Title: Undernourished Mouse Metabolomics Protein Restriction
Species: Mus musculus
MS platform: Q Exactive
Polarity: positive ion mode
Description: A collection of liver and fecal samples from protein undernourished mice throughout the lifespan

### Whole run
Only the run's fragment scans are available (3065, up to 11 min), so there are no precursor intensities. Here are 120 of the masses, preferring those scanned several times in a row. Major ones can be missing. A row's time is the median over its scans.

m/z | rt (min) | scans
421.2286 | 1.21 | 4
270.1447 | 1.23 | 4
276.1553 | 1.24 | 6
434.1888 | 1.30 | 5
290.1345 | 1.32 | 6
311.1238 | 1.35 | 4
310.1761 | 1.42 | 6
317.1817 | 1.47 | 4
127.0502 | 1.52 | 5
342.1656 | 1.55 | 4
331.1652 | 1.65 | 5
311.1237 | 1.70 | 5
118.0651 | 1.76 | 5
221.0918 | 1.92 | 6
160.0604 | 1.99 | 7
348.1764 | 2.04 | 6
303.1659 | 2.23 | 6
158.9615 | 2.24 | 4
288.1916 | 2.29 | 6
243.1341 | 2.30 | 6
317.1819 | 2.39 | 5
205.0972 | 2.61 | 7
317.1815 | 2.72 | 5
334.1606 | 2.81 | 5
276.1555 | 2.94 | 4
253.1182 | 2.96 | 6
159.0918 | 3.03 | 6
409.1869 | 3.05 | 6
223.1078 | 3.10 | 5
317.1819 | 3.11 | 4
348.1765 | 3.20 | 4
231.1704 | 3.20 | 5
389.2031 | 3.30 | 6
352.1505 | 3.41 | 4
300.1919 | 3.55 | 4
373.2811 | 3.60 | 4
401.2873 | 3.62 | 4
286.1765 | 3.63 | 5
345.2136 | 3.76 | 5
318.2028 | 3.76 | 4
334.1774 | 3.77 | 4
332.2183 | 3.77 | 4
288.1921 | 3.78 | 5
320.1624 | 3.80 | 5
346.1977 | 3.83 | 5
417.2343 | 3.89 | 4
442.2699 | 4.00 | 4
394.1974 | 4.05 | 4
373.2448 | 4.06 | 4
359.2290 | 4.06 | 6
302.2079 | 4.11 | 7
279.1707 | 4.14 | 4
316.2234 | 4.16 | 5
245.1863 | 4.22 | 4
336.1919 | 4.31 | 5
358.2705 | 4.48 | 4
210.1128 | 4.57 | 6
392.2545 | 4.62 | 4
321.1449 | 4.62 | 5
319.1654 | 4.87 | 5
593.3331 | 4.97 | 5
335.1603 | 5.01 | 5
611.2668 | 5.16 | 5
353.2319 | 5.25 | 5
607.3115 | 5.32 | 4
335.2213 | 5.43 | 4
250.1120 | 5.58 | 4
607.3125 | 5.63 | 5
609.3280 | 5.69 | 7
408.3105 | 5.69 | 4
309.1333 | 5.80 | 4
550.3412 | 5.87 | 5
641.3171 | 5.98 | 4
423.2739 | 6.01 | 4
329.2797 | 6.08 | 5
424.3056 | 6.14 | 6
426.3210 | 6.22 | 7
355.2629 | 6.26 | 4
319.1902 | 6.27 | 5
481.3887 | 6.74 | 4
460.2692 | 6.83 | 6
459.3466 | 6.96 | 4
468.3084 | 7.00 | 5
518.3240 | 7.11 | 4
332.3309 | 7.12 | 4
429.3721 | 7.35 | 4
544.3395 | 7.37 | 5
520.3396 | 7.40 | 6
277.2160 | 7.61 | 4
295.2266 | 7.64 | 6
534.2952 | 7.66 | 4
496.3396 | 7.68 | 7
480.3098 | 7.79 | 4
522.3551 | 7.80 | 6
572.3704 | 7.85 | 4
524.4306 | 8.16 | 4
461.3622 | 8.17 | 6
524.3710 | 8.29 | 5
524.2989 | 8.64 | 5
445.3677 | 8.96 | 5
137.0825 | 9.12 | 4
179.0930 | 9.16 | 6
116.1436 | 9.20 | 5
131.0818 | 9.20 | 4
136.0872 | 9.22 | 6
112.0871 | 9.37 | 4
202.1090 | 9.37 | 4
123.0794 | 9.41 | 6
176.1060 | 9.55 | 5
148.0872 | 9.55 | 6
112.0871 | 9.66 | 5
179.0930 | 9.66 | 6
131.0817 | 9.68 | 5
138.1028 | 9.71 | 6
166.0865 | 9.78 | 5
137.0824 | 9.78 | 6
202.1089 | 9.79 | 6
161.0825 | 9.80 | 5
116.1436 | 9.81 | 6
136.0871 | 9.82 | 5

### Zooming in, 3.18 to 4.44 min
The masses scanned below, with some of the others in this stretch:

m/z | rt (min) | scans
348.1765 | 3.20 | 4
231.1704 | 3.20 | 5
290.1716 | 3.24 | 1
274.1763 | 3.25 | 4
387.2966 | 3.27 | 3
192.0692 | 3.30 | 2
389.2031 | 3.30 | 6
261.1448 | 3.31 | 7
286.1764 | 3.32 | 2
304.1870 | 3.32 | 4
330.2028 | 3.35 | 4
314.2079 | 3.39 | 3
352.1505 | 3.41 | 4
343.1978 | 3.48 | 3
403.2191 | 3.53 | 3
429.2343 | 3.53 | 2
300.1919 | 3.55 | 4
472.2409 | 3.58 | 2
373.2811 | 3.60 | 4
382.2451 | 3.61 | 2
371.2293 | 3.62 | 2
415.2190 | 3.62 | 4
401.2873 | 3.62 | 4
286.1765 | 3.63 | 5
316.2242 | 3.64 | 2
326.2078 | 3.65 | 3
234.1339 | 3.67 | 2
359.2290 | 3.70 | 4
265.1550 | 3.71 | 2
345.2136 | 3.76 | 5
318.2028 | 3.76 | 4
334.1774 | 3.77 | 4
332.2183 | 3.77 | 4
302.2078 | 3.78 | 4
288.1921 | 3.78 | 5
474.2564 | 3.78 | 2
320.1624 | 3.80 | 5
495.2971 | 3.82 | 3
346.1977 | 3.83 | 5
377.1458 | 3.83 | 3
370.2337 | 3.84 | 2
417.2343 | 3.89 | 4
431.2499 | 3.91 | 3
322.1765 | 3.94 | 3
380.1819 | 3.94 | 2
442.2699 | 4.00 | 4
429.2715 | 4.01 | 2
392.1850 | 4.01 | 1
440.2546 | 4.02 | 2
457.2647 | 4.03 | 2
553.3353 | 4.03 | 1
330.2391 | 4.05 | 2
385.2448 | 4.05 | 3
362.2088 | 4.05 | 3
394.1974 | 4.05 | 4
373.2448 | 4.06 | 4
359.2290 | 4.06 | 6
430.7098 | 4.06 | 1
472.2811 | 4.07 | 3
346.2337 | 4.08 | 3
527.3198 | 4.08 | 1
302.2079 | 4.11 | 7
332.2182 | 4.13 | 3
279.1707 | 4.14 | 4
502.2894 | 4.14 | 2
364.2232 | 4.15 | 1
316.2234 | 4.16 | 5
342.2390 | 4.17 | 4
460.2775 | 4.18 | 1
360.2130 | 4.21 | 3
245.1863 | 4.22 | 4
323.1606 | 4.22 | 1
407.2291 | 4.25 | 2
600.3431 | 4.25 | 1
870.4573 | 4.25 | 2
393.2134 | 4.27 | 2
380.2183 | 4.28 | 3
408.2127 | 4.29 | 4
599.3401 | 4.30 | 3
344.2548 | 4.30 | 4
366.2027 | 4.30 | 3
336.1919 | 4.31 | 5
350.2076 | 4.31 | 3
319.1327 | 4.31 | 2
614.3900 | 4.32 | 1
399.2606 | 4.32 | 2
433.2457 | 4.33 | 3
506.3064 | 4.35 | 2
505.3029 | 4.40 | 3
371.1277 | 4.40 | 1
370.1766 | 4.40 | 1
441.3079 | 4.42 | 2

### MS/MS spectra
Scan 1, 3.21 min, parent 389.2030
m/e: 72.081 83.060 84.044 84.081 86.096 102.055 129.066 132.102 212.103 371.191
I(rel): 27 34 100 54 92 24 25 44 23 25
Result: C16H29N4O7+; most likely C16H28N4O7 as [M+H]+. No structure assigned. (p = 0.99).
Candidates for C16H28N4O7 [M+H]+, with the chance of each:
- 34% Gln-Glu-Leu, CC(C)CC(NC(=O)C(CCC(=O)O)NC(=O)C(N)CCC(N)=O)C(=O)O
- 9% Gln-Glu-Ile, CCC(C)C(NC(=O)C(CCC(=O)O)NC(=O)C(N)CCC(N)=O)C(=O)O
- 8% Glu-Gln-Leu, CC(C)CC(NC(=O)C(CCC(N)=O)NC(=O)C(N)CCC(=O)O)C(=O)O
- 49% something else
Fragment ions:
- 72.081 C4H10N+
- 83.060 C4H7N2+
- 84.044 C4H6NO+
- 84.081 C5H10N+
- 86.096 C5H12N+
- 102.055 C4H8NO2+
- 129.066 C5H9N2O2+
- 132.102 C6H14NO2+
- 212.103 C9H14N3O3+ (C7H15NO4 lost)
- 371.191 C16H27N4O6+ (H2O lost)

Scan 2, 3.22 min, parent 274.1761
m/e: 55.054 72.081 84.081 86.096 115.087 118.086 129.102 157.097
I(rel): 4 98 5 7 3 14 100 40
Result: C12H24N3O4+; most likely C12H23N3O4 as [M+H]+. No structure assigned. (p = 0.99).
Candidates for C12H23N3O4 [M+H]+, with the chance of each:
- 45% Gly-Val-Val, CC(C)C(NC(=O)C(NC(=O)CN)C(C)C)C(=O)O
- 5% Val-Gly-Val, CC(C)C(N)C(=O)NCC(=O)NC(C(=O)O)C(C)C
- 50% something else
Fragment ions:
- 55.054 C4H7+
- 72.081 C4H10N+
- 84.081 C5H10N+ (C7H14N2O4 lost)
- 86.096 C5H12N+ (C7H12N2O4 lost)
- 118.086 C5H12NO2+ (C7H12N2O2 lost)
- 129.102 C6H13N2O+ (C6H11NO3 lost)
- 157.097 C7H13N2O2+ (C5H11NO2 lost)

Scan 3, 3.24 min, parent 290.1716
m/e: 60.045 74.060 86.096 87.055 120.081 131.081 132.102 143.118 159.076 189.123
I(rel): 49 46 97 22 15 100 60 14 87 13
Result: C12H24N3O5+; most likely C12H23N3O5 as [M+H]+. No structure assigned. (p = 0.98).
Candidates for C12H23N3O5 [M+H]+, with the chance of each:
- 29% Thr-Gly-Leu, CC(C)CC(NC(=O)CNC(=O)C(N)C(C)O)C(=O)O
- 13% Thr-Gly-Ile, CCC(C)C(NC(=O)CNC(=O)C(N)C(C)O)C(=O)O
- 58% something else
Fragment ions:
- 60.045 C2H6NO+
- 74.060 C3H8NO+
- 86.096 C5H12N+
- 87.055 C3H7N2O+
- 120.081 C8H10N+
- 131.081 C5H11N2O2+ (C7H13NO3 lost)
- 132.102 C6H14NO2+ (C6H10N2O3 lost)
- 143.118 C7H15N2O+ (C5H9NO4 lost)
- 159.076 C6H11N2O3+ (C6H13NO2 lost)
- 189.123 C8H17N2O3+ (C4H7NO2 lost)

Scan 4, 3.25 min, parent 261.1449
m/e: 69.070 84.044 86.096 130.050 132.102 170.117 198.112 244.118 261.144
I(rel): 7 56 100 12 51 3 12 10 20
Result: Putatively gamma-Glutamylleucine (C11H20N2O5, [M+H]+): CC(C)CC(NC(=O)CCC(N)C(=O)O)C(=O)O Regioisomers cannot be ruled out by MS2.
Fragment ions:
- 84.044 C4H6NO+ (C7H15NO4 lost)
- 86.096 C5H12N+ (C6H9NO5 lost)
- 130.050 C5H8NO3+ (C6H13NO2 lost)
- 132.102 C6H14NO2+ (C5H7NO3 lost)
- 170.117 C9H16NO2+ (C2H5NO3 lost)
- 198.112 C10H16NO3+ (CH5NO2 lost)
- 244.118 C11H18NO5+ (NH3 lost)
- 261.144 C11H21N2O5+ precursor

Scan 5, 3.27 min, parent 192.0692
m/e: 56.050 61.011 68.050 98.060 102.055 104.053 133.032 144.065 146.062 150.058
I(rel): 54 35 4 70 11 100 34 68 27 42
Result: [M+H]+ of N-acetyl-dl-methionine (C7H13NO3S); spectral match. CSCCC(NC(C)=O)C(=O)O Could also be CCCC(=O)NC(CS)C(=O)O.
Fragment ions:
- 56.050 C3H6N+ (C4H8O3S lost)
- 61.011 C2H5S+ (C5H9NO3 lost)
- 68.050 C4H6N+ (C3H8O3S lost)
- 98.060 C5H8NO+ (C2H6O2S lost)
- 102.055 C4H8NO2+ (C3H6OS lost)
- 104.053 C4H10NS+ (C3H4O3 lost)
- 133.032 C5H9O2S+ (C2H5NO lost)
- 144.065 C6H10NO3+ (CH4S lost)
- 150.058 C5H12NO2S+ (C2H2O lost)

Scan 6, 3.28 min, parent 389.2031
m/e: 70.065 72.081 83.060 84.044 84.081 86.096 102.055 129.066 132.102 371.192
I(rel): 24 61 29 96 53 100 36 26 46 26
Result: C16H29N4O7+; most likely C16H28N4O7 as [M+H]+. No structure assigned. (p = 0.97).
Fragment ions:
- 70.065 C4H8N+
- 72.081 C4H10N+
- 83.060 C4H7N2+
- 84.044 C4H6NO+
- 84.081 C5H10N+
- 86.096 C5H12N+
- 102.055 C4H8NO2+
- 129.066 C5H9N2O2+
- 132.102 C6H14NO2+
- 371.192 C16H27N4O6+ (H2O lost)

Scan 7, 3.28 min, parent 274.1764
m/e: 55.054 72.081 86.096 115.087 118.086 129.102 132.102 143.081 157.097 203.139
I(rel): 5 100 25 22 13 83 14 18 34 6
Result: C12H24N3O4+; most likely C12H23N3O4 as [M+H]+. No structure assigned. (p = 0.99).
Candidates for C12H23N3O4 [M+H]+, with the chance of each:
- 39% Val-Gly-Val, CC(C)C(N)C(=O)NCC(=O)NC(C(=O)O)C(C)C
- 4% Gly-Val-Val, CC(C)C(NC(=O)C(NC(=O)CN)C(C)C)C(=O)O
- 57% something else
Fragment ions:
- 55.054 C4H7+
- 72.081 C4H10N+
- 86.096 C5H12N+ (C7H12N2O4 lost)
- 115.087 C5H11N2O+ (C7H13NO3 lost)
- 118.086 C5H12NO2+ (C7H12N2O2 lost)
- 129.102 C6H13N2O+ (C6H11NO3 lost)
- 132.102 C6H14NO2+ (C6H10N2O2 lost)
- 143.081 C6H11N2O2+ (C6H13NO2 lost)
- 157.097 C7H13N2O2+ (C5H11NO2 lost)
- 203.139 C9H19N2O3+ (C3H5NO lost)

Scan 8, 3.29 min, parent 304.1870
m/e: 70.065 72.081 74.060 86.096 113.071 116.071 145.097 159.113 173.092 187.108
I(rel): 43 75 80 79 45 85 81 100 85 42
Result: C13H26N3O5+; most likely C13H25N3O5 as [M+H]+. No structure assigned. (p = 0.97).
Candidates for C13H25N3O5 [M+H]+, with the chance of each:
- 26% Thr-Ala-Ile, CCC(C)C(NC(=O)C(C)NC(=O)C(N)C(C)O)C(=O)O
- 9% Thr-Ala-Leu, CC(C)CC(NC(=O)C(C)NC(=O)C(N)C(C)O)C(=O)O
- 65% something else
Fragment ions:
- 70.065 C4H8N+
- 72.081 C4H10N+
- 74.060 C3H8NO+
- 86.096 C5H12N+
- 113.071 C5H9N2O+ (C8H17NO4 lost)
- 116.071 C5H10NO2+ (C8H16N2O3 lost)
- 145.097 C6H13N2O2+ (C7H13NO3 lost)
- 159.113 C7H15N2O2+ (C6H11NO3 lost)
- 173.092 C7H13N2O3+ (C6H13NO2 lost)
- 187.108 C8H15N2O3+ (C5H11NO2 lost)

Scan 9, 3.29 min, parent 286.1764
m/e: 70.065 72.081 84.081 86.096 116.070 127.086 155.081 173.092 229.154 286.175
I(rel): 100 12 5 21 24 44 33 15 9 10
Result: Elutes with scan 8, and the two masses fit one molecule, C13H25N3O5, as [M+H]+ there and [M+H-H2O]+ here. The ion is then C13H24N3O4+.
Fragment ions:
- 70.065 C4H8N+
- 72.081 C4H10N+
- 84.081 C5H10N+
- 86.096 C5H12N+
- 116.070 C5H10NO2+ (C8H14N2O2 lost)
- 127.086 C6H11N2O+ (C7H13NO3 lost)
- 155.081 C7H11N2O2+ (C6H13NO2 lost)
- 173.092 C7H13N2O3+ (C6H11NO lost)
- 229.154 C11H21N2O3+ (C2H3NO lost)
- 286.175 C13H24N3O4+ precursor

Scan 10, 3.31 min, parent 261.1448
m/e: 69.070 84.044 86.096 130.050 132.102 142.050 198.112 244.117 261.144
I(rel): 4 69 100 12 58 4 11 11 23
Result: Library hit: gamma-Glutamylleucine; C11H20N2O5; [M+H]+; CC(C)CC(NC(=O)CCC(N)C(=O)O)C(=O)O. No standard was run, so an isomer is possible.
Fragment ions:
- 84.044 C4H6NO+ (C7H15NO4 lost)
- 86.096 C5H12N+ (C6H9NO5 lost)
- 130.050 C5H8NO3+ (C6H13NO2 lost)
- 132.102 C6H14NO2+ (C5H7NO3 lost)
- 142.050 C6H8NO3+ (C5H13NO2 lost)
- 198.112 C10H16NO3+ (CH5NO2 lost)
- 244.117 C11H18NO5+ (NH3 lost)
- 261.144 C11H21N2O5+ precursor

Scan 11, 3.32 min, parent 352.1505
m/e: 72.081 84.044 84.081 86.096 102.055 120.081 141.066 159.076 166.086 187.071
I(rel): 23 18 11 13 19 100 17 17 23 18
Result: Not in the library, but it fragments like Glu-Val-Phe (CC(C)C(NC(=O)C(N)CCC(=O)O)C(=O)NC(Cc1ccccc1)C(=O)O) offset by -42.0470 = -C3H6. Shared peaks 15, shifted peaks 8. Formula C16H21N3O6, [M+H]+. The scaffold is a hypothesis.
Fragment ions:
- 72.081 C4H10N+
- 84.044 C4H6NO+
- 84.081 C5H10N+
- 86.096 C5H12N+
- 102.055 C4H8NO2+
- 120.081 C8H10N+
- 141.066 C6H9N2O2+
- 159.076 C6H11N2O3+ (C10H11NO3 lost)
- 166.086 C9H12NO2+ (C7H10N2O4 lost)
- 187.071 C7H11N2O4+ (C9H11NO2 lost)

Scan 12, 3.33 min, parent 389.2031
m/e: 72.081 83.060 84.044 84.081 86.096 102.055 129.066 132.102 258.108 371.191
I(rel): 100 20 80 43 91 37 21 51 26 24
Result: C16H29N4O7+; most likely C16H28N4O7 as [M+H]+. No structure assigned. (p = 0.97).
Fragment ions:
- 72.081 C4H10N+
- 83.060 C4H7N2+
- 84.044 C4H6NO+
- 84.081 C5H10N+
- 86.096 C5H12N+
- 102.055 C4H8NO2+
- 129.066 C5H9N2O2+
- 132.102 C6H14NO2+
- 258.108 C10H16N3O5+ (C6H13NO2 lost)
- 371.191 C16H27N4O6+ (H2O lost)

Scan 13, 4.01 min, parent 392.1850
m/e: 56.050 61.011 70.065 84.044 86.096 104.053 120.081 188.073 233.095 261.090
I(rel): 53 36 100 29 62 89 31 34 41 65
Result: Tentatively Met-Glu-Leu, CSCCC(N)C(=O)NC(CCC(=O)O)C(=O)NC(CC(C)C)C(=O)O or a related isomer (C16H29N3O6S, [M+H]+). (p = 0.51).
Candidates for C16H29N3O6S [M+H]+, with the chance of each:
- 8% Met-Glu-Leu, CSCCC(N)C(=O)NC(CCC(=O)O)C(=O)NC(CC(C)C)C(=O)O
- 6% Met-Glu-Ile, CCC(C)C(NC(=O)C(CCC(=O)O)NC(=O)C(N)CCSC)C(=O)O
- 86% something else
Fragment ions:
- 56.050 C3H6N+
- 61.011 C2H5S+
- 70.065 C4H8N+
- 84.044 C4H6NO+
- 86.096 C5H12N+
- 104.053 C4H10NS+
- 120.081 C8H10N+
- 188.073 C8H14NO2S+
- 233.095 C9H17N2O3S+ (C7H13NO3 lost)
- 261.090 C10H17N2O4S+ (C6H13NO2 lost)

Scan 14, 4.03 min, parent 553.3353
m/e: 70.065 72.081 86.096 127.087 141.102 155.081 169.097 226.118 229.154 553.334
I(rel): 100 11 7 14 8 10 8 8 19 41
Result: Fragments with one fitting formula: 169.097 C8H13N2O2+, 155.081 C7H11N2O2+, 141.102 C7H13N2O+, 127.087 C6H11N2O+, 86.096 C5H12N+, 72.081 C4H10N+, 70.065 C4H8N+. No formula scored well. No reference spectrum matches.

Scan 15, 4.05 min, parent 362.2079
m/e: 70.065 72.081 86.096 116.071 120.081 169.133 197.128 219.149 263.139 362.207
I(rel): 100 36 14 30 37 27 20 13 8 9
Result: Likely Val-Phe-Pro, CC(C)C(N)C(=O)NC(Cc1ccccc1)C(=O)N1CCCC1C(=O)O or a close isomer (C19H27N3O4, [M+H]+). (p = 0.76).
Fragment ions:
- 70.065 C4H8N+
- 72.081 C4H10N+
- 86.096 C5H12N+
- 116.071 C5H10NO2+
- 120.081 C8H10N+
- 169.133 C9H17N2O+ (C10H11NO3 lost)
- 197.128 C10H17N2O2+ (C9H11NO2 lost)
- 219.149 C13H19N2O+ (C6H9NO3 lost)
- 263.139 C14H19N2O3+ (C5H9NO lost)
- 362.207 C19H28N3O4+ precursor

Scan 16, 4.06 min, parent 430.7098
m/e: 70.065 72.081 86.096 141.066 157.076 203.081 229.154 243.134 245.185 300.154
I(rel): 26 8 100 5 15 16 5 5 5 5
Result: Fragments with one fitting formula: 157.076 C10H9N2+, 141.066 C6H9N2O2+, 86.096 C5H12N+, 72.081 C4H10N+, 70.065 C4H8N+. No formula scored well. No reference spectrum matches.

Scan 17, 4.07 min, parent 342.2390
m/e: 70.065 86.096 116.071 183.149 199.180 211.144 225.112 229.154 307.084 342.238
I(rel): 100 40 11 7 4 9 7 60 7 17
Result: C17H32N3O4+; most likely C17H31N3O4 as [M+H]+. No structure assigned. (p = 0.99).
Candidates for C17H31N3O4 [M+H]+, with the chance of each:
- 27% diprotin A, CCC(C)C(N)C(=O)N1CCCC1C(=O)NC(C(=O)O)C(C)CC
- 8% Leu-Pro-Ile, CCC(C)C(NC(=O)C1CCCN1C(=O)C(N)CC(C)C)C(=O)O
- 65% something else
Fragment ions:
- 70.065 C4H8N+
- 86.096 C5H12N+
- 116.071 C5H10NO2+
- 183.149 C10H19N2O+ (C7H13NO3 lost)
- 199.180 C11H23N2O+ (C6H9NO3 lost)
- 211.144 C11H19N2O2+ (C6H13NO2 lost)
- 225.112 C12H17O4+ (C5H15N3 lost)
- 229.154 C11H21N2O3+ (C6H11NO lost)
- 342.238 C17H32N3O4+ precursor

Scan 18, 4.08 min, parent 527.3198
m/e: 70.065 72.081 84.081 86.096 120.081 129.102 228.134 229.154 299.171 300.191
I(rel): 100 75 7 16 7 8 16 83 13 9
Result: C24H43N6O7+; most likely C24H42N6O7 as [M+H]+. No structure assigned. (p = 0.78).
Fragment ions:
- 70.065 C4H8N+
- 72.081 C4H10N+
- 84.081 C5H10N+
- 86.096 C5H12N+
- 120.081 C8H10N+
- 129.102 C6H13N2O+
- 228.134 C10H18N3O3+
- 229.154 C11H21N2O3+
- 299.171 C13H23N4O4+
- 300.191 C14H26N3O4+

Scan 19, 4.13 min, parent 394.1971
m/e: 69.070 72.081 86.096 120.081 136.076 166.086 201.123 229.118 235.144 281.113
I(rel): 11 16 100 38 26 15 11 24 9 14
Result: C19H28N3O6+; most likely C19H27N3O6 as [M+H]+. No structure assigned. (p = 0.97).
Candidates for C19H27N3O6 [M+H]+, with the chance of each:
- 20% Ile-Asp-Phe, CCC(C)C(N)C(=O)NC(CC(=O)O)C(=O)NC(Cc1ccccc1)C(=O)O
- 11% Leu-Asp-Phe, CC(C)CC(N)C(=O)NC(CC(=O)O)C(=O)NC(Cc1ccccc1)C(=O)O
- 69% something else
Fragment ions:
- 69.070 C5H9+
- 72.081 C4H10N+
- 86.096 C5H12N+
- 120.081 C8H10N+
- 136.076 C8H10NO+
- 166.086 C9H12NO2+
- 201.123 C9H17N2O3+ (C10H11NO3 lost)
- 229.118 C10H17N2O4+ (C9H11NO2 lost)
- 235.144 C13H19N2O2+ (C6H9NO4 lost)
- 281.113 C13H17N2O5+ (C6H11NO lost)

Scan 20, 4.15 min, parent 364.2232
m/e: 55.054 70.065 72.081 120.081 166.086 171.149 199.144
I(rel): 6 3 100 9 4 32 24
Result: Likely Val-Val-Phe, CC(C)C(N)C(=O)NC(C(=O)NC(Cc1ccccc1)C(=O)O)C(C)C or a close isomer (C19H29N3O4, [M+H]+). (p = 0.76).
Fragment ions:
- 55.054 C4H7+
- 72.081 C4H10N+
- 120.081 C8H10N+
- 166.086 C9H12NO2+ (C10H18N2O2 lost)
- 171.149 C9H19N2O+ (C10H11NO3 lost)
- 199.144 C10H19N2O2+ (C9H11NO2 lost)

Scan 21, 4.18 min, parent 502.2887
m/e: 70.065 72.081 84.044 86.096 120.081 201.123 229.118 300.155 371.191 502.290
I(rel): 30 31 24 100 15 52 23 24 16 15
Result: C22H40N5O8+; most likely C22H39N5O8 as [M+H]+. No structure assigned. (p = 0.80).
Fragment ions:
- 70.065 C4H8N+
- 72.081 C4H10N+
- 84.044 C4H6NO+
- 86.096 C5H12N+
- 120.081 C8H10N+
- 201.123 C9H17N2O3+
- 229.118 C10H17N2O4+
- 300.155 C13H22N3O5+
- 371.191 C16H27N4O6+ (C6H13NO2 lost)
- 502.290 C22H40N5O8+ precursor

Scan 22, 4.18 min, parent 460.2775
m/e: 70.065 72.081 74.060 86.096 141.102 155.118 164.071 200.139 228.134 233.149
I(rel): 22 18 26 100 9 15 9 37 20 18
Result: Tentatively CCC(C)C(NC(=O)C(NC(=O)C(CC(N)=O)NC(=O)C(N)CC(C)C)C(C)O)C(=O)O or a related isomer (C20H37N5O7, [M+H]+). (p = 0.51).
Fragment ions:
- 70.065 C4H8N+
- 72.081 C4H10N+
- 74.060 C3H8NO+
- 86.096 C5H12N+
- 141.102 C7H13N2O+
- 155.118 C8H15N2O+
- 164.071 C9H10NO2+
- 200.139 C9H18N3O2+
- 228.134 C10H18N3O3+
- 233.149 C10H21N2O4+

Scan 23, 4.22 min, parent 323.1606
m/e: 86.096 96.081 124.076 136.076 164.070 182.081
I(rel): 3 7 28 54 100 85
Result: Best ion formula, uncertain: C16H23N2O5+. (p = 0.51).
Fragment ions:
- 96.081 C6H10N+
- 124.076 C7H10NO+ (C9H13NO4 lost)
- 136.076 C8H10NO+ (C8H13NO4 lost)
- 164.070 C9H10NO2+ (C7H13NO3 lost)
- 182.081 C9H12NO3+ (C7H11NO2 lost)

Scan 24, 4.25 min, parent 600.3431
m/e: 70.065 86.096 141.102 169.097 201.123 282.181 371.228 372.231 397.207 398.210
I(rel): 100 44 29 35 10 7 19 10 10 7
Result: C27H47N6O9+; most likely C27H46N6O9 as [M+H]+. No structure assigned. The selected precursor is its M+1 isotope peak. (p = 0.92)

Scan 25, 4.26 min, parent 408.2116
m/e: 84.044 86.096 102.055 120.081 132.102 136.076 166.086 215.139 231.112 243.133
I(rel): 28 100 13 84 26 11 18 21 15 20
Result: C20H30N3O6+; most likely C20H29N3O6 as [M+H]+. No structure assigned. (p = 0.99). Class: Polypeptides.
Candidates for C20H29N3O6 [M+H]+, with the chance of each:
- 10% Glu-Phe-Ile, CCC(C)C(NC(=O)C(Cc1ccccc1)NC(=O)C(N)CCC(=O)O)C(=O)O
- 7% Glu-Ile-Phe, CCC(C)C(NC(=O)C(N)CCC(=O)O)C(=O)NC(Cc1ccccc1)C(=O)O
- 83% something else
Fragment ions:
- 84.044 C4H6NO+
- 86.096 C5H12N+
- 102.055 C4H8NO2+
- 120.081 C8H10N+
- 132.102 C6H14NO2+
- 136.076 C8H10NO+
- 166.086 C9H12NO2+
- 215.139 C10H19N2O3+ (C10H11NO3 lost)
- 231.112 C13H15N2O2+ (C7H15NO4 lost)
- 243.133 C11H19N2O4+ (C9H11NO2 lost)

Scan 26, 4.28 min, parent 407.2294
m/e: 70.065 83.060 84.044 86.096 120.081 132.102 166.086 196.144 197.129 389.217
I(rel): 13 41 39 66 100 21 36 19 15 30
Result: Tentatively Gln-Leu-Phe, CC(C)CC(NC(=O)C(N)CCC(N)=O)C(=O)NC(Cc1ccccc1)C(=O)O or a related isomer (C20H30N4O5, [M+H]+). (p = 0.53). Class: Polypeptides.
Candidates for C20H30N4O5 [M+H]+, with the chance of each:
- 22% Gln-Leu-Phe, CC(C)CC(NC(=O)C(N)CCC(N)=O)C(=O)NC(Cc1ccccc1)C(=O)O
- 7% Gln-Ile-Phe, CCC(C)C(NC(=O)C(N)CCC(N)=O)C(=O)NC(Cc1ccccc1)C(=O)O
- 71% something else
Fragment ions:
- 70.065 C4H8N+
- 83.060 C4H7N2+
- 84.044 C4H6NO+
- 86.096 C5H12N+
- 120.081 C8H10N+
- 132.102 C6H14NO2+
- 166.086 C9H12NO2+
- 196.144 C10H18N3O+
- 197.129 C10H17N2O2+
- 389.217 C20H29N4O4+ (H2O lost)

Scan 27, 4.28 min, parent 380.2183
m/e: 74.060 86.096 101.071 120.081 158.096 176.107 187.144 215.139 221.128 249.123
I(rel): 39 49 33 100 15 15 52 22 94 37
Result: C19H30N3O5+; most likely C19H29N3O5 as [M+H]+. No structure assigned. (p = 0.99).
Candidates for C19H29N3O5 [M+H]+, with the chance of each:
- 16% Thr-Phe-Ile, CCC(C)C(NC(=O)C(Cc1ccccc1)NC(=O)C(N)C(C)O)C(=O)O
- 5% Thr-Phe-Leu, CC(C)CC(NC(=O)C(Cc1ccccc1)NC(=O)C(N)C(C)O)C(=O)O
- 79% something else
Fragment ions:
- 74.060 C3H8NO+
- 86.096 C5H12N+
- 101.071 C4H9N2O+
- 120.081 C8H10N+
- 158.096 C11H12N+
- 176.107 C11H14NO+
- 187.144 C9H19N2O2+ (C10H11NO3 lost)
- 215.139 C10H19N2O3+ (C9H11NO2 lost)
- 221.128 C12H17N2O2+ (C7H13NO3 lost)
- 249.123 C13H17N2O3+ (C6H13NO2 lost)

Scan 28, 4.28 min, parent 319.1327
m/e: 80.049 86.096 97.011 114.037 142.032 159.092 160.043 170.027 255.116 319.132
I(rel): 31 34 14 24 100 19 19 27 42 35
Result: Losses from the precursor: CH2O2 + H2O to 255.116. Ranked ion formulas (unconfirmed): C13H23N2O5S+ 0.58. Top candidate: [M+H]+ of C13H22N2O5S. Assuming C13H23N2O5S+: peaks explained: 255.116 C12H19N2O2S+, 170.027 C7H8NO2S+, 160.043 C6H10NO2S+, 159.092 C10H11N2+, 142.032 C6H8NOS+, 114.037 C5H8NS+, 97.011 C5H5S+, 86.096 C5H12N+, 80.049 C5H6N+. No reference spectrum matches.

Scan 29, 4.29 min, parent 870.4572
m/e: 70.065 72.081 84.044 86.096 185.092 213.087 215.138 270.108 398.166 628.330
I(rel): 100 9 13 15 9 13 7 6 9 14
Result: C38H64N9O14+; most likely C38H63N9O14 as [M+H]+. No structure assigned. (p = 0.72). Class: Polypeptides.
Fragment ions:
- 70.065 C4H8N+
- 72.081 C4H10N+
- 84.044 C4H6NO+
- 86.096 C5H12N+
- 185.092 C8H13N2O3+
- 213.087 C9H13N2O4+
- 215.138 C10H19N2O3+
- 270.108 C11H16N3O5+

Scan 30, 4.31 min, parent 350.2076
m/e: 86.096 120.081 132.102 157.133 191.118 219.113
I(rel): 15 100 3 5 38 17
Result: C18H28N3O4+; most likely C18H27N3O4 as [M+H]+. No structure assigned. (p = 1.00).
Candidates for C18H27N3O4 [M+H]+, with the chance of each:
- 16% Ala-Phe-Leu, CC(C)CC(NC(=O)C(Cc1ccccc1)NC(=O)C(C)N)C(=O)O
- 12% Ala-Phe-Ile, CCC(C)C(NC(=O)C(Cc1ccccc1)NC(=O)C(C)N)C(=O)O
- 72% something else
Fragment ions:
- 86.096 C5H12N+
- 120.081 C8H10N+
- 157.133 C8H17N2O+ (C10H11NO3 lost)
- 191.118 C11H15N2O+ (C7H13NO3 lost)
- 219.113 C12H15N2O2+ (C6H13NO2 lost)

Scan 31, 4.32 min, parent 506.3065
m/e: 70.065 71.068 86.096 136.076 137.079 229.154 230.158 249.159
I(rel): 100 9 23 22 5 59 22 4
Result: Tentatively CCC(C)C(NC(=O)C1CCCN1C(=O)C(NC(=O)C(N)Cc1ccc(O)cc1)C(C)CC)C(=O)O or a related isomer (C26H40N4O6, [M+H]+). The selected precursor is its M+1 isotope peak. (p = 0.51)

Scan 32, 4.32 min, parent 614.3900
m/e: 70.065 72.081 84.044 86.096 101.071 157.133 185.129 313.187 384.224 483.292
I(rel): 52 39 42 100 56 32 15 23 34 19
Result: Tentatively CCC(C)C(NC(=O)C(NC(=O)C(C)NC(=O)C(C)N)C(C)C)C(=O)NC(CCC(N)=O)C(=O)NC(CC(C)C)C(=O)O or a related isomer (C28H51N7O8, [M+H]+). (p = 0.52).
Fragment ions:
- 70.065 C4H8N+
- 72.081 C4H10N+
- 84.044 C4H6NO+
- 86.096 C5H12N+
- 101.071 C4H9N2O+
- 157.133 C8H17N2O+
- 185.129 C9H17N2O2+
- 384.224 C17H30N5O5+
- 483.292 C22H39N6O6+ (C6H13NO2 lost)

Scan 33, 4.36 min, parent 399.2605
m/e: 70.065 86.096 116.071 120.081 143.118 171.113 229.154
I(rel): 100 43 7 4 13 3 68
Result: Tentatively CCC(C)C(NC(=O)C1CCCN1C(=O)C(NC(=O)C(C)N)C(C)C)C(=O)O or a related isomer (C19H34N4O5, [M+H]+). (p = 0.52).
Candidates for C19H34N4O5 [M+H]+, with the chance of each:
- 36% CCC(C)C(NC(=O)C1CCCN1C(=O)C(NC(=O)C(C)N)C(C)C)C(=O)O
- 3% CC(C)CC(NC(=O)C1CCCN1C(=O)C(NC(=O)C(C)N)C(C)C)C(=O)O (in silico)
- 61% something else
Fragment ions:
- 70.065 C4H8N+
- 86.096 C5H12N+
- 116.071 C5H10NO2+
- 120.081 C8H10N+
- 143.118 C7H15N2O+
- 229.154 C11H21N2O3+ (C8H14N2O2 lost)

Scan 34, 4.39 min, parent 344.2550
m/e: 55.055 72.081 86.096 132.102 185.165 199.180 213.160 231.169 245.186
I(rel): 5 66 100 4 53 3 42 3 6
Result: C17H34N3O4+; most likely C17H33N3O4 as [M+H]+. No structure assigned. (p = 0.99).
Candidates for C17H33N3O4 [M+H]+, with the chance of each:
- 6% Val-Ile-Ile, CCC(C)C(NC(=O)C(NC(=O)C(N)C(C)C)C(C)CC)C(=O)O
- 4% Val-Ile-Leu, CCC(C)C(NC(=O)C(N)C(C)C)C(=O)NC(CC(C)C)C(=O)O
- 3% Val-Leu-Ile, CCC(C)C(NC(=O)C(CC(C)C)NC(=O)C(N)C(C)C)C(=O)O
- 87% something else
Fragment ions:
- 55.055 C4H7+
- 72.081 C4H10N+
- 86.096 C5H12N+
- 185.165 C10H21N2O+ (C7H13NO3 lost)
- 213.160 C11H21N2O2+ (C6H13NO2 lost)
- 245.186 C12H25N2O3+ (C5H9NO lost)

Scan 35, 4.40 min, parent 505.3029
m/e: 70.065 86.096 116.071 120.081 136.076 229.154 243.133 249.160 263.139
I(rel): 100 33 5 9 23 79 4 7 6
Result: Tentatively CCC(C)C(NC(=O)C1CCCN1C(=O)C(NC(=O)C(N)Cc1ccc(O)cc1)C(C)CC)C(=O)O or a related isomer (C26H40N4O6, [M+H]+). (p = 0.53).
Fragment ions:
- 70.065 C4H8N+
- 86.096 C5H12N+
- 116.071 C5H10NO2+
- 120.081 C8H10N+
- 136.076 C8H10NO+
- 229.154 C11H21N2O3+
- 243.133 C11H19N2O4+
- 249.160 C14H21N2O2+
- 263.139 C14H19N2O3+

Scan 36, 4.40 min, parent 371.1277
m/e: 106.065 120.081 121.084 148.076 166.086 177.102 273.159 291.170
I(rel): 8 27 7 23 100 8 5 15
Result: Best ion formula, uncertain: C16H23N2O6S+. Another ion of the same compound would help confirm this. (p = 0.56).
Fragment ions:
- 106.065 C7H8N+
- 120.081 C8H10N+
- 148.076 C9H10NO+
- 166.086 C9H12NO2+
- 177.102 C10H13N2O+ (C6H10O5S lost)
- 273.159 C16H21N2O2+ (H2O4S lost)
- 291.170 C16H23N2O3+ (SO3 lost)

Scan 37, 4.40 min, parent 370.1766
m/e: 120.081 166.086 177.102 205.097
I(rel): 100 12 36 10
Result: Tentatively Gly-Phe-Phe, NCC(=O)NC(Cc1ccccc1)C(=O)NC(Cc1ccccc1)C(=O)O or a related isomer (C20H23N3O4, [M+H]+). (p = 0.64).
Fragment ions:
- 120.081 C8H10N+
- 166.086 C9H12NO2+
- 177.102 C10H13N2O+ (C10H11NO3 lost)
- 205.097 C11H13N2O2+ (C9H11NO2 lost)

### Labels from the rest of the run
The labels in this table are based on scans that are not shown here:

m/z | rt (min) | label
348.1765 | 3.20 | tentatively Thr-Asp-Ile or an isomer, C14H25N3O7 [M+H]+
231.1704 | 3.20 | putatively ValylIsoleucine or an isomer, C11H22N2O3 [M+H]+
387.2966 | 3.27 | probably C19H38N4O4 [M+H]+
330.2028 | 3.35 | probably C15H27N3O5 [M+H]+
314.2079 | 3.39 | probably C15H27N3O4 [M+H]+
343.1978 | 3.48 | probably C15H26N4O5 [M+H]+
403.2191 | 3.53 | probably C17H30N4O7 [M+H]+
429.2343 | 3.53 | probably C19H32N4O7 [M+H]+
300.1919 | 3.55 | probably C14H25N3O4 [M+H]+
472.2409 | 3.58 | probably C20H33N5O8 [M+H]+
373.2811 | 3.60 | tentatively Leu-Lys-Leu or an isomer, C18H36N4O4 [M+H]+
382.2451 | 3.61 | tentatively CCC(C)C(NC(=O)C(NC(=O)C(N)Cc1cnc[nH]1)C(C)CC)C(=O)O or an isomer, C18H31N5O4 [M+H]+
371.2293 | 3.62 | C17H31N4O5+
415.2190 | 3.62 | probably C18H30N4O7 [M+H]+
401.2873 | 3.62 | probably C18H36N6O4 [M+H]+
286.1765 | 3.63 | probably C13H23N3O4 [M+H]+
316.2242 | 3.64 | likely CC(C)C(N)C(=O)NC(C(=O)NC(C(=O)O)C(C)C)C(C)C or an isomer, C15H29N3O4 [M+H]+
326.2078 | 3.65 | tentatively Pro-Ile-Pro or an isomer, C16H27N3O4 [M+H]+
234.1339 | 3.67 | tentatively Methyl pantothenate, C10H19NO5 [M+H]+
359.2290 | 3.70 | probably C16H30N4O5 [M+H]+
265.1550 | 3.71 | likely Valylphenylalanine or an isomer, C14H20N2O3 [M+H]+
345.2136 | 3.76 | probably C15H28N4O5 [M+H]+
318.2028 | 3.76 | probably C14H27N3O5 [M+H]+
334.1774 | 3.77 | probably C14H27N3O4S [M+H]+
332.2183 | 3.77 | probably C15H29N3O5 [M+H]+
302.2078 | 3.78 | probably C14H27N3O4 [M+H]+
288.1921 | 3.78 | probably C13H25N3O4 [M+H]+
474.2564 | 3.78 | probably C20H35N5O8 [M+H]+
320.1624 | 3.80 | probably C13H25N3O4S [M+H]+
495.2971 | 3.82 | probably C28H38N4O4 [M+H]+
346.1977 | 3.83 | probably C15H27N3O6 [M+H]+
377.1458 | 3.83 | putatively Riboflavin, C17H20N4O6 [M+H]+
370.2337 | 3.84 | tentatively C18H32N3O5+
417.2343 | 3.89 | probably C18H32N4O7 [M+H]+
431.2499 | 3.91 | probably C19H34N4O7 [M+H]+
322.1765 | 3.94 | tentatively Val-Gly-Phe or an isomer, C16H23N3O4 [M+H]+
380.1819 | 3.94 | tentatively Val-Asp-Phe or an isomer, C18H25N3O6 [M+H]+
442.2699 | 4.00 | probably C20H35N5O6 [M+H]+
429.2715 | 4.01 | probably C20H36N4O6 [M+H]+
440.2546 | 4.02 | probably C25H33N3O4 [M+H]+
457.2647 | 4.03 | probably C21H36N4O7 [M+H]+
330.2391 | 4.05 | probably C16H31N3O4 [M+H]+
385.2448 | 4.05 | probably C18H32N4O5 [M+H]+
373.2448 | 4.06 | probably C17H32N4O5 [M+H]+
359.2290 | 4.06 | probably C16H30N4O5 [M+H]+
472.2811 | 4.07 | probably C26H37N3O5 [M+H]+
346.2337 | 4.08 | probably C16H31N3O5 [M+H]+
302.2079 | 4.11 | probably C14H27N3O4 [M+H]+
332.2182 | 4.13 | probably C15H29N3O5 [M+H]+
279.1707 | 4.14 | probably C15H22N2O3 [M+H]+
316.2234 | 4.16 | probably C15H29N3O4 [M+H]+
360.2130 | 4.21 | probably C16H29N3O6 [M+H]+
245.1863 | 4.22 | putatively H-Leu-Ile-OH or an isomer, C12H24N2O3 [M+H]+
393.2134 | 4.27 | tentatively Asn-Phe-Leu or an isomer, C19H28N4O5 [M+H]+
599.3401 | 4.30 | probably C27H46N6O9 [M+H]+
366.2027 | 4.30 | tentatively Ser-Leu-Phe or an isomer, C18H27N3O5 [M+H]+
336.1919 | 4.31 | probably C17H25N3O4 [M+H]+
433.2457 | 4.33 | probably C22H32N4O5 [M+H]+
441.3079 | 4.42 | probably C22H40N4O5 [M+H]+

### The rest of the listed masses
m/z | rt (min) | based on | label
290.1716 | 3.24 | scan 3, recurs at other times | probably C12H23N3O5 [M+H]+ (perhaps background, or a peak's tail)
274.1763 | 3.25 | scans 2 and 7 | probably C12H23N3O4 [M+H]+
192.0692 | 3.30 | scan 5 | putatively N-acetyl-dl-methionine or an isomer, C7H13NO3S [M+H]+
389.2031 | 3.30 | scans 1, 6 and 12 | probably C16H28N4O7 [M+H]+
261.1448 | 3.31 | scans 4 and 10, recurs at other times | putatively gamma-Glutamylleucine or an isomer, C11H20N2O5 [M+H]+ (perhaps background, or a peak's tail)
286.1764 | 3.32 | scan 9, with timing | probably [M+H-H2O]+ of the molecule that gives 304.1870 (C13H25N3O5)
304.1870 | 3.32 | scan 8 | probably C13H25N3O5 [M+H]+
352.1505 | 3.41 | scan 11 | probably C16H21N3O6 [M+H]+
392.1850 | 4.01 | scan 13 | tentatively Met-Glu-Leu or an isomer, C16H29N3O6S [M+H]+
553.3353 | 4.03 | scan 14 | not assigned
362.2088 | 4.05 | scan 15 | likely Val-Phe-Pro or an isomer, C19H27N3O4 [M+H]+
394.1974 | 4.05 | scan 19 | probably C19H27N3O6 [M+H]+
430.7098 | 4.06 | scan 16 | not assigned
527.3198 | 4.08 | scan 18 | probably C24H42N6O7 [M+H]+
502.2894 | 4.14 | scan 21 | probably C22H39N5O8 [M+H]+
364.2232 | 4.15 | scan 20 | likely Val-Val-Phe or an isomer, C19H29N3O4 [M+H]+
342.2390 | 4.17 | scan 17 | probably C17H31N3O4 [M+H]+
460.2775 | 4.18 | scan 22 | tentatively CCC(C)C(NC(=O)C(NC(=O)C(CC(N)=O)NC(=O)C(N)CC(C)C)C(C)O)C(=O)O or an isomer, C20H37N5O7 [M+H]+
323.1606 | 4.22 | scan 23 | tentatively C16H23N2O5+
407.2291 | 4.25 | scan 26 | tentatively Gln-Leu-Phe or an isomer, C20H30N4O5 [M+H]+
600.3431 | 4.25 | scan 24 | perhaps an isotope peak of C27H47N6O9+
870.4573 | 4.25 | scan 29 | probably C38H63N9O14 [M+H]+
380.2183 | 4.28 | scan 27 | probably C19H29N3O5 [M+H]+
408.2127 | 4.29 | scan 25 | probably C20H29N3O6 [M+H]+
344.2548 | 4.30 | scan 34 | probably C17H33N3O4 [M+H]+
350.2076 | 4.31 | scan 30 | probably C18H27N3O4 [M+H]+
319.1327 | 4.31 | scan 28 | not assigned
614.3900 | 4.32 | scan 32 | tentatively CCC(C)C(NC(=O)C(NC(=O)C(C)NC(=O)C(C)N)C(C)C)C(=O)NC(CCC(N)=O)C(=O)NC(CC(C)C)C(=O)O or an isomer, C28H51N7O8 [M+H]+
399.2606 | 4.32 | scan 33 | tentatively CCC(C)C(NC(=O)C1CCCN1C(=O)C(NC(=O)C(C)N)C(C)C)C(=O)O or an isomer, C19H34N4O5 [M+H]+
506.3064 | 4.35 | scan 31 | perhaps an isotope peak of C26H41N4O6+
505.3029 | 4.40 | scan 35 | tentatively CCC(C)C(NC(=O)C1CCCN1C(=O)C(NC(=O)C(N)Cc1ccc(O)cc1)C(C)CC)C(=O)O or an isomer, C26H40N4O6 [M+H]+
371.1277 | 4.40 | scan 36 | tentatively C16H23N2O6S+
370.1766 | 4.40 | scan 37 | tentatively Gly-Phe-Phe or an isomer, C20H23N3O4 [M+H]+

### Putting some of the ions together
- At 3.32 min, 2 masses probably come from one molecule, C13H25N3O5: 304.1870 [M+H]+ and 286.1764 [M+H-H2O]+.